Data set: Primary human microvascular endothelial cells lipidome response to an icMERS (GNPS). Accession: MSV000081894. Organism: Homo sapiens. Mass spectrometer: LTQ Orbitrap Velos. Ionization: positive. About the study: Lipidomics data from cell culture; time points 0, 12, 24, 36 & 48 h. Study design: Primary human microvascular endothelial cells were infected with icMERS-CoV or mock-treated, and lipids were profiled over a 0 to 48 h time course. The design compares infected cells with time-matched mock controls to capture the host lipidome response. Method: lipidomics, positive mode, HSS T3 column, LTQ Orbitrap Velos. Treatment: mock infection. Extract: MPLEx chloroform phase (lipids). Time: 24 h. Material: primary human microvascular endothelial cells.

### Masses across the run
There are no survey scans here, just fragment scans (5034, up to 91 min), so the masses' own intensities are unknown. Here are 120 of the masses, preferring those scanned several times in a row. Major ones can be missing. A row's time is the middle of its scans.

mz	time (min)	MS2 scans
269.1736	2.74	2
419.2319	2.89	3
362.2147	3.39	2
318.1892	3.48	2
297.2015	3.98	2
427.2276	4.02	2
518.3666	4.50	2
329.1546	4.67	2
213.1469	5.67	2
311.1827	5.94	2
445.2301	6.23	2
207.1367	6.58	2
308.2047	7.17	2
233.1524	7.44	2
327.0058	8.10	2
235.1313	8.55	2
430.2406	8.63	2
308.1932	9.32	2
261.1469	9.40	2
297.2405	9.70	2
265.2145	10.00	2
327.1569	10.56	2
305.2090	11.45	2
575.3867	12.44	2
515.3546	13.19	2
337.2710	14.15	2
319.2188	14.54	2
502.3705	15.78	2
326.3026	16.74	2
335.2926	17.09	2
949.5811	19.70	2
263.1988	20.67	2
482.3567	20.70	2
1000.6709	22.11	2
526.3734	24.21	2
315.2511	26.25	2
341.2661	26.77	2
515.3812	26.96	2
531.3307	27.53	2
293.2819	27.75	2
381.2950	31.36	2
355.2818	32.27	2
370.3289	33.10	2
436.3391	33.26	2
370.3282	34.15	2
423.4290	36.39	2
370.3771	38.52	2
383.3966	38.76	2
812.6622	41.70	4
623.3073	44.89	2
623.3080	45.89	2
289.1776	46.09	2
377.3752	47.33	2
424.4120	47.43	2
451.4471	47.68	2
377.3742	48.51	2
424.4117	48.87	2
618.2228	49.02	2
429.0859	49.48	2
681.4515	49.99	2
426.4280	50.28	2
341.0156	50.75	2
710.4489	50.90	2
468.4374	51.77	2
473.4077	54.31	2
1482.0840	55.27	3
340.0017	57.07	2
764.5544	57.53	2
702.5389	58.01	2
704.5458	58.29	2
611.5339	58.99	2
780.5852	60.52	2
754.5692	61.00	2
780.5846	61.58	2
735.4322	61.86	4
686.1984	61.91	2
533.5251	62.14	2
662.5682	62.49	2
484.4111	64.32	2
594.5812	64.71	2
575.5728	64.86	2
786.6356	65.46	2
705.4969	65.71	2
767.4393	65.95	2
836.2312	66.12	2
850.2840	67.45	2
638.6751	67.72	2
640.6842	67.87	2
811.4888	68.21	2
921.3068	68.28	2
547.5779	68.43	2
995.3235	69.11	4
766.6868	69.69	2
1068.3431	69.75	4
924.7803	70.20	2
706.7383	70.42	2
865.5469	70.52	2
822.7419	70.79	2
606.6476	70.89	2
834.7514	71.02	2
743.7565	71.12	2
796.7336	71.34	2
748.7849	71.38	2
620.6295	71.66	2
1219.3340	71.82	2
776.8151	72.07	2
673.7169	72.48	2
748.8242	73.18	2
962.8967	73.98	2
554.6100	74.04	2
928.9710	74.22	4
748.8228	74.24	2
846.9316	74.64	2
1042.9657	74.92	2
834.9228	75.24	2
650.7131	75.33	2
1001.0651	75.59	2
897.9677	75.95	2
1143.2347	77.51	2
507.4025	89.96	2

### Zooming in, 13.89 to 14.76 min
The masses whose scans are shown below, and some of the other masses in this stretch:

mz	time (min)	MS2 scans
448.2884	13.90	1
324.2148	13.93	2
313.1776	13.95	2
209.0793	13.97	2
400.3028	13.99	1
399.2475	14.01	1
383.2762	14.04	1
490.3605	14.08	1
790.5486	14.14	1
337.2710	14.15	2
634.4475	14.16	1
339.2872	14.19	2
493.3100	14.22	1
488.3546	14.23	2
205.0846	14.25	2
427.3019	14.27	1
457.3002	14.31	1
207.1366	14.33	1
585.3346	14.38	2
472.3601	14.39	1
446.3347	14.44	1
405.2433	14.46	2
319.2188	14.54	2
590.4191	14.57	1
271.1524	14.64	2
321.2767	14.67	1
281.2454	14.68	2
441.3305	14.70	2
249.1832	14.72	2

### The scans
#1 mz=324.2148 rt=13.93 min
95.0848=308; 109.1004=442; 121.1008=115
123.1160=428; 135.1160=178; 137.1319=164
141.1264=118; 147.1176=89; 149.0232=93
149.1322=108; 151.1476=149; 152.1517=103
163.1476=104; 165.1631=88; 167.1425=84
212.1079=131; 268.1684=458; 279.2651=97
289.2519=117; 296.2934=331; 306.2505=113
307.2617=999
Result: Ion formula probably C18H30NO4+.

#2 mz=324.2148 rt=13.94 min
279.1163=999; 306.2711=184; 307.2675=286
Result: Ion formula probably C18H30NO4+. A better scan would help confirm this. Much of the strong signal is not assigned to this ion.

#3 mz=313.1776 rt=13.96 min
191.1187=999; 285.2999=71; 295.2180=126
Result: The ion is C20H25O3+. A better scan would help confirm this. Much of the strong signal is not assigned to this ion.

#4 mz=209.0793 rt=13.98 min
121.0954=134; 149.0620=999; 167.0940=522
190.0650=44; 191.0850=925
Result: Ion formula probably C11H13O4+. Much of the strong signal is not assigned to this ion.

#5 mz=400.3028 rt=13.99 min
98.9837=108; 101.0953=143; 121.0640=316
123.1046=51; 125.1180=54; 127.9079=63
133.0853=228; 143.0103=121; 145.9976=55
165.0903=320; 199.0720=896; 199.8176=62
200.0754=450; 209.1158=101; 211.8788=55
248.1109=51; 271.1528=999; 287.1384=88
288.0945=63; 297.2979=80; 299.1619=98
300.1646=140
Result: [M+NH4]+ of C22H38O5, probably Triton X-45(n=4), CC(C)(C)CC(C)(C)c1ccc(OCCOCCOCCOCCO)cc1. Estimated probability 0.70. Likely class: Benzene and substituted derivatives.
Assigned peaks: m/z 271.1528 C14H23O5+ from *c1ccc(OCCOCCOCCOCCO)cc1; m/z 209.1158 C12H17O3+; m/z 165.0903 C10H13O2+; m/z 121.0640 C8H9O+; m/z 101.0953 C6H13O+
Possible structures for C22H38O5 [M+NH4]+ (probability): Triton X-45(n=4), CC(C)(C)CC(C)(C)c1ccc(OCCOCCOCCOCCO)cc1 (0.70); other (0.30)

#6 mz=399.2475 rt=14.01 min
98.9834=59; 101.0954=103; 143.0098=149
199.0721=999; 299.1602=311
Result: Tri(butoxyethyl)phosphate, C18H39O7P, [M+H]+, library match (level 2). SMILES CCCCOCCOP(=O)(OCCOCCCC)OCCOCCCC. (Organic phosphoric acids and derivatives).
Assigned peaks: m/z 299.1602 C12H28O6P+ from *OP(=O)(OCCOCCCC)OCCOCCCC; m/z 199.0721 C6H16O5P+; m/z 143.0098 C2H8O5P+; m/z 101.0954 C6H13O+ from *CCOCCCC; m/z 98.9834 H4O4P+

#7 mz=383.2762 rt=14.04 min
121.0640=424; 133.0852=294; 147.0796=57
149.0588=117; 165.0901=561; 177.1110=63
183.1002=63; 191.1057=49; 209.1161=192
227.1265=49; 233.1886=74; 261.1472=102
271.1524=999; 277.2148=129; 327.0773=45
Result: Appears at about the same time as scan 5, and together they fit one molecule, C22H38O5, as [M+NH4]+ there and [M+H]+ here. [M+H]+ of C22H38O5, probably Triton X-45(n=4), CC(C)(C)CC(C)(C)c1ccc(OCCOCCOCCOCCO)cc1. Estimated probability 0.75. Likely class: Benzene and substituted derivatives.
Assigned peaks: m/z 277.2148 C18H29O2+ from *CCOCCOc1ccc(C(C)(C)CC(C)(C)C)cc1; m/z 271.1524 C14H23O5+ from *c1ccc(OCCOCCOCCOCCO)cc1; m/z 233.1886 C16H25O+ from *CCOc1ccc(C(C)(C)CC(C)(C)C)cc1; m/z 227.1265 C12H19O4+; m/z 209.1161 C12H17O3+; m/z 191.1057 C12H15O2+; m/z 183.1002 C10H15O3+; m/z 165.0901 C10H13O2+; m/z 149.0588 C9H9O2+; m/z 147.0796 C10H11O+; m/z 121.0640 C8H9O+
Possible structures for C22H38O5 [M+H]+ (probability): Triton X-45(n=4), CC(C)(C)CC(C)(C)c1ccc(OCCOCCOCCOCCO)cc1 (0.75); other (0.25)

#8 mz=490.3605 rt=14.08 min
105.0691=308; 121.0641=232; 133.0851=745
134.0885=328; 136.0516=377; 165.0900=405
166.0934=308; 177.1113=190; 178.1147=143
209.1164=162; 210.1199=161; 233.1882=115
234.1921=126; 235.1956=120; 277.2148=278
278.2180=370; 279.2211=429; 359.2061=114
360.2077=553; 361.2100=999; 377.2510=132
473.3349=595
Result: Ion formula probably C26H50NO7+. What was isolated is the M+2 isotope of that ion.

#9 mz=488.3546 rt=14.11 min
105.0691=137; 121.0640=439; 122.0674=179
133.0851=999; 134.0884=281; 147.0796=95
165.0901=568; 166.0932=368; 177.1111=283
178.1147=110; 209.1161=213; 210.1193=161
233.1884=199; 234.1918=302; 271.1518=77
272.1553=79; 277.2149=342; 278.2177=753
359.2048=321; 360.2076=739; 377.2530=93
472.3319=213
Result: [M+NH4]+ of C26H46O7; best candidate, uncertain: CC(C)(C)CC(C)(C)c1ccc(OCCOCCOCCOCCOCCOCCO)cc1.

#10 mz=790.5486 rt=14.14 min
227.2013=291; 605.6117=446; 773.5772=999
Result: Ion formula probably C38H80NO15+. A better scan would help confirm this. Much of the strong signal is not assigned to this ion.

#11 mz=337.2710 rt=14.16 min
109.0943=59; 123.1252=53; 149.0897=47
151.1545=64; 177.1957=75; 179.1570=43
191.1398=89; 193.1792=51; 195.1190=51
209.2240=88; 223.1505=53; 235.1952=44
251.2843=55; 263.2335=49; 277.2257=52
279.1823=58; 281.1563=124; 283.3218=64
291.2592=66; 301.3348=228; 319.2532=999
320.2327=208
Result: The ion is C21H37O3+. A better scan would help confirm this. Much of the strong signal is not assigned to this ion.

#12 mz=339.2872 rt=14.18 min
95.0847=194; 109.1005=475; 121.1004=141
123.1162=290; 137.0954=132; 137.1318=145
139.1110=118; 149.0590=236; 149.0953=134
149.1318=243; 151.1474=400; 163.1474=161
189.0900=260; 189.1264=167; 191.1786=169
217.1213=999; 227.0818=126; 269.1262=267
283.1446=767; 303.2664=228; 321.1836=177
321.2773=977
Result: The ion is C21H39O3+. Estimated probability 0.99.
Assigned peaks: m/z 321.2773 C21H37O2+ (H2O lost); m/z 303.2664 C21H35O+ (2 H2O lost); m/z 191.1786 C14H23+; m/z 163.1474 C12H19+; m/z 151.1474 C11H19+; m/z 149.1318 C11H17+; m/z 149.0953 C10H13O+; m/z 139.1110 C9H15O+; m/z 137.1318 C10H17+; m/z 137.0954 C9H13O+; m/z 123.1162 C9H15+; m/z 121.1004 C9H13+; m/z 109.1005 C8H13+; m/z 95.0847 C7H11+

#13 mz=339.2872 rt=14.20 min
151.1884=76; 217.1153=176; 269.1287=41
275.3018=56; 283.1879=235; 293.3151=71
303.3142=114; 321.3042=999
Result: The ion is C21H39O3+. A better scan would help confirm this. Much of the strong signal is not assigned to this ion.

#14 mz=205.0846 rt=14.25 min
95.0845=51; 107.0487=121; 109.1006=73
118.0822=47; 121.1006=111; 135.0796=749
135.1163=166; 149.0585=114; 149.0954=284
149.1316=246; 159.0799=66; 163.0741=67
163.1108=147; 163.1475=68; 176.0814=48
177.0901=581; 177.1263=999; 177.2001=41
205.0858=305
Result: Ion formula probably C12H13O3+. Estimated probability 0.71.
Assigned peaks: m/z 205.0858 C12H13O3+ (precursor); m/z 177.0901 C11H13O2+ (CO lost); m/z 163.0741 C10H11O2+ (C2H2O lost); m/z 159.0799 C11H11O+ (CH2O2 lost); m/z 149.0954 C10H13O+ (C2O2 lost); m/z 149.0585 C9H9O2+ (C3H4O lost); m/z 135.0796 C9H11O+ (C3H2O2 lost); m/z 121.1006 C9H13+ (C3O3 lost); m/z 107.0487 C7H7O+ (C5H6O2 lost)

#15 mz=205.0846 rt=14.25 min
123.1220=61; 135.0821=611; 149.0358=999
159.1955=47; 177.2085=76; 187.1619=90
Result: Ion formula probably C12H13O3+. A better scan would help confirm this. Much of the strong signal is not assigned to this ion.

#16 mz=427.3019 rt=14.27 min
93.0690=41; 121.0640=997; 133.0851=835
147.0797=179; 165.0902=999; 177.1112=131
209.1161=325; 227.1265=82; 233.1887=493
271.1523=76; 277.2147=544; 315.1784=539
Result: [M+H]+ of C24H42O6; best candidate, uncertain: CC(C)(C)CC(C)(C)c1ccc(OCCOCCOCCOCCOCCO)cc1. Estimated probability 0.69. Likely class: Benzene and substituted derivatives.
Assigned peaks: m/z 315.1784 C16H27O6+; m/z 277.2147 C18H29O2+; m/z 271.1523 C14H23O5+; m/z 233.1887 C16H25O+; m/z 227.1265 C12H19O4+; m/z 209.1161 C12H17O3+; m/z 165.0902 C10H13O2+; m/z 147.0797 C10H11O+; m/z 121.0640 C8H9O+; m/z 93.0690 C7H9+
Possible structures for C24H42O6 [M+H]+ (probability): CC(C)(C)CC(C)(C)c1ccc(OCCOCCOCCOCCOCCO)cc1 (0.69); CCCCCC(C)(C)c1ccc(OCCOCCOCCOCCOCCO)cc1 (0.04); other (0.27)

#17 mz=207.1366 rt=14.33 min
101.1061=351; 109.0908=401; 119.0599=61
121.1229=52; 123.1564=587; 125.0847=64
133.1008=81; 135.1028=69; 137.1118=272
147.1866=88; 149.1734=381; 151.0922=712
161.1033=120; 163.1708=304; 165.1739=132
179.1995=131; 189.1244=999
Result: The ion is C13H19O2+. A better scan would help confirm this. Much of the strong signal is not assigned to this ion.

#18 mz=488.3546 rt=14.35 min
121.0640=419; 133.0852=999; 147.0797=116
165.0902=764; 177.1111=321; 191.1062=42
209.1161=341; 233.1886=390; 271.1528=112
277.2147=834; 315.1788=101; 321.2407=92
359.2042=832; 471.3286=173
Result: [M+NH4]+ of C26H46O7, probably CC(C)(C)CC(C)(C)c1ccc(OCCOCCOCCOCCOCCOCCO)cc1. Estimated probability 0.73. Likely class: Benzene and substituted derivatives.
Assigned peaks: m/z 471.3286 C26H47O7+ (NH3 lost); m/z 359.2042 C18H31O7+ from *c1ccc(OCCOCCOCCOCCOCCOCCO)cc1; m/z 315.1788 C16H27O6+; m/z 271.1528 C14H23O5+; m/z 233.1886 C16H25O+ from *CCOc1ccc(C(C)(C)CC(C)(C)C)cc1; m/z 209.1161 C12H17O3+; m/z 191.1062 C12H15O2+; m/z 165.0902 C10H13O2+; m/z 147.0797 C10H11O+; m/z 121.0640 C8H9O+
Possible structures for C26H46O7 [M+NH4]+ (probability): CC(C)(C)CC(C)(C)c1ccc(OCCOCCOCCOCCOCCOCCO)cc1 (0.73); other (0.27)

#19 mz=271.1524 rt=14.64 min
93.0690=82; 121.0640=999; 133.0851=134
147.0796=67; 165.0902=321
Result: The ion is C14H23O5+. Estimated probability 1.00. Likely class: Phenol ethers.
Assigned peaks: m/z 165.0902 C10H13O2+; m/z 147.0796 C10H11O+; m/z 133.0851 C6H13O3+; m/z 121.0640 C8H9O+; m/z 93.0690 C7H9+

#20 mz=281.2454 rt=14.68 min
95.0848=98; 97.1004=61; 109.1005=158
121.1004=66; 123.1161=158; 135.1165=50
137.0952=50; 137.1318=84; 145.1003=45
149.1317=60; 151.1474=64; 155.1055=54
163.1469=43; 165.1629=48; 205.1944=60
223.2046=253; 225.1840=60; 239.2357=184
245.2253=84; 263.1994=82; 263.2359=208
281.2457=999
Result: The ion is C18H33O2+. Estimated probability 1.00.
Assigned peaks: m/z 281.2457 C18H33O2+ (precursor); m/z 263.2359 C18H31O+ (H2O lost); m/z 245.2253 C18H29+ (2 H2O lost); m/z 239.2357 C16H31O+ (C2H2O lost); m/z 225.1840 C14H25O2+ (C4H8 lost); m/z 223.2046 C15H27O+ (C3H6O lost); m/z 205.1944 C15H25+ (C3H8O2 lost); m/z 165.1629 C12H21+; m/z 163.1469 C12H19+; m/z 155.1055 C9H15O2+; m/z 151.1474 C11H19+; m/z 149.1317 C11H17+; m/z 145.1003 C11H13+; m/z 137.1318 C10H17+; m/z 137.0952 C9H13O+; m/z 135.1165 C10H15+; m/z 123.1161 C9H15+; m/z 121.1004 C9H13+; m/z 109.1005 C8H13+; m/z 97.1004 C7H13+; m/z 95.0848 C7H11+

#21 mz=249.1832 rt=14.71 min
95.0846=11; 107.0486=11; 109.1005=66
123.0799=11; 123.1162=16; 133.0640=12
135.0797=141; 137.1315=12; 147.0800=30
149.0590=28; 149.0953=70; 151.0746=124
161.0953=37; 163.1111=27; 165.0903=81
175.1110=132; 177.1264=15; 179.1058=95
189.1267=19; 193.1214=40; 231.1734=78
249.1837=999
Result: Ion C16H25O2+, likely [M+H]+ of C16H24O2; structure open. Estimated probability 0.96.
Assigned peaks: m/z 249.1837 C16H25O2+ (precursor); m/z 231.1734 C16H23O+ (H2O lost); m/z 193.1214 C12H17O2+ (C4H8 lost); m/z 189.1267 C13H17O+ (C3H8O lost); m/z 179.1058 C11H15O2+ (C5H10 lost); m/z 177.1264 C12H17O+ (C4H8O lost); m/z 175.1110 C12H15O+ (C4H10O lost); m/z 165.0903 C10H13O2+ (C6H12 lost); m/z 163.1111 C11H15O+ (C5H10O lost); m/z 161.0953 C11H13O+ (C5H12O lost); m/z 151.0746 C9H11O2+ (C7H14 lost); m/z 149.0953 C10H13O+; m/z 149.0590 C9H9O2+; m/z 147.0800 C10H11O+; m/z 137.1315 C10H17+; m/z 135.0797 C9H11O+; m/z 133.0640 C9H9O+; m/z 123.1162 C9H15+; m/z 123.0799 C8H11O+; m/z 109.1005 C8H13+; m/z 107.0486 C7H7O+; m/z 95.0846 C7H11+

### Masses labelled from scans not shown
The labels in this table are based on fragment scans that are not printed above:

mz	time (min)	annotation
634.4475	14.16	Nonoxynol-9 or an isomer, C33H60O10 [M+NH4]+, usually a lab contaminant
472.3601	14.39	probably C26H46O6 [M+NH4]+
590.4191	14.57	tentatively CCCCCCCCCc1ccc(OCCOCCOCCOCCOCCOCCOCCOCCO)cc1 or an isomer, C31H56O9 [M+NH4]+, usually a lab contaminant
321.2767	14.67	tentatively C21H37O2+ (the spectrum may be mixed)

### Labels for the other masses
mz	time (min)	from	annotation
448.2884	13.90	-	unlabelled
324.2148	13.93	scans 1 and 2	tentatively C18H30NO4+
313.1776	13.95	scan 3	probably C20H25O3+ (the spectrum may be mixed)
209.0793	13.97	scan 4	tentatively C11H13O4+ (the spectrum may be mixed)
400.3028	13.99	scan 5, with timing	probably [M+NH4]+ of the molecule that gives 383.2762 (likely Triton X-45(n=4)), usually a lab contaminant
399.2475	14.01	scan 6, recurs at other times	putatively Tri(butoxyethyl)phosphate, C18H39O7P [M+H]+, usually a lab contaminant (perhaps background, or a peak's tail)
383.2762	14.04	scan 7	likely Triton X-45(n=4), C22H38O5 [M+H]+, usually a lab contaminant
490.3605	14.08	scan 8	perhaps an isotope peak of C26H50NO7+
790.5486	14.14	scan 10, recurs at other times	tentatively C38H80NO15+ (the spectrum may be mixed) (perhaps background, or a peak's tail)
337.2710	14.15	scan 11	probably C21H37O3+ (the spectrum may be mixed)
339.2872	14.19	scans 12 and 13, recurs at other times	C21H39O3+ (perhaps background, or a peak's tail)
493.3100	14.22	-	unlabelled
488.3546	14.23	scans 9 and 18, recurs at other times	likely CC(C)(C)CC(C)(C)c1ccc(OCCOCCOCCOCCOCCOCCO)cc1, C26H46O7 [M+NH4]+, usually a lab contaminant (perhaps background, or a peak's tail)
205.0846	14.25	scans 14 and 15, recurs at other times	tentatively C12H13O3+ (perhaps background, or a peak's tail)
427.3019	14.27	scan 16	tentatively CC(C)(C)CC(C)(C)c1ccc(OCCOCCOCCOCCOCCO)cc1, C24H42O6 [M+H]+, usually a lab contaminant
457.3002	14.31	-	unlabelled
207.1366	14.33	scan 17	probably C13H19O2+ (the spectrum may be mixed)
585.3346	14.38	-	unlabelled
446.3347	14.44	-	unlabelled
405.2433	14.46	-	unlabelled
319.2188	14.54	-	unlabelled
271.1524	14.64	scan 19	C14H23O5+
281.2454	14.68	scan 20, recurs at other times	C18H33O2+ (perhaps background, or a peak's tail)
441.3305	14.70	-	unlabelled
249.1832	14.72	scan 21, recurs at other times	probably C16H24O2 [M+H]+ (perhaps background, or a peak's tail)

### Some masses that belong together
- At 14.04 min, 2 masses probably come from one molecule, likely Triton X-45(n=4) (C22H38O5), usually a lab contaminant: 383.2762 [M+H]+ and 400.3028 [M+NH4]+.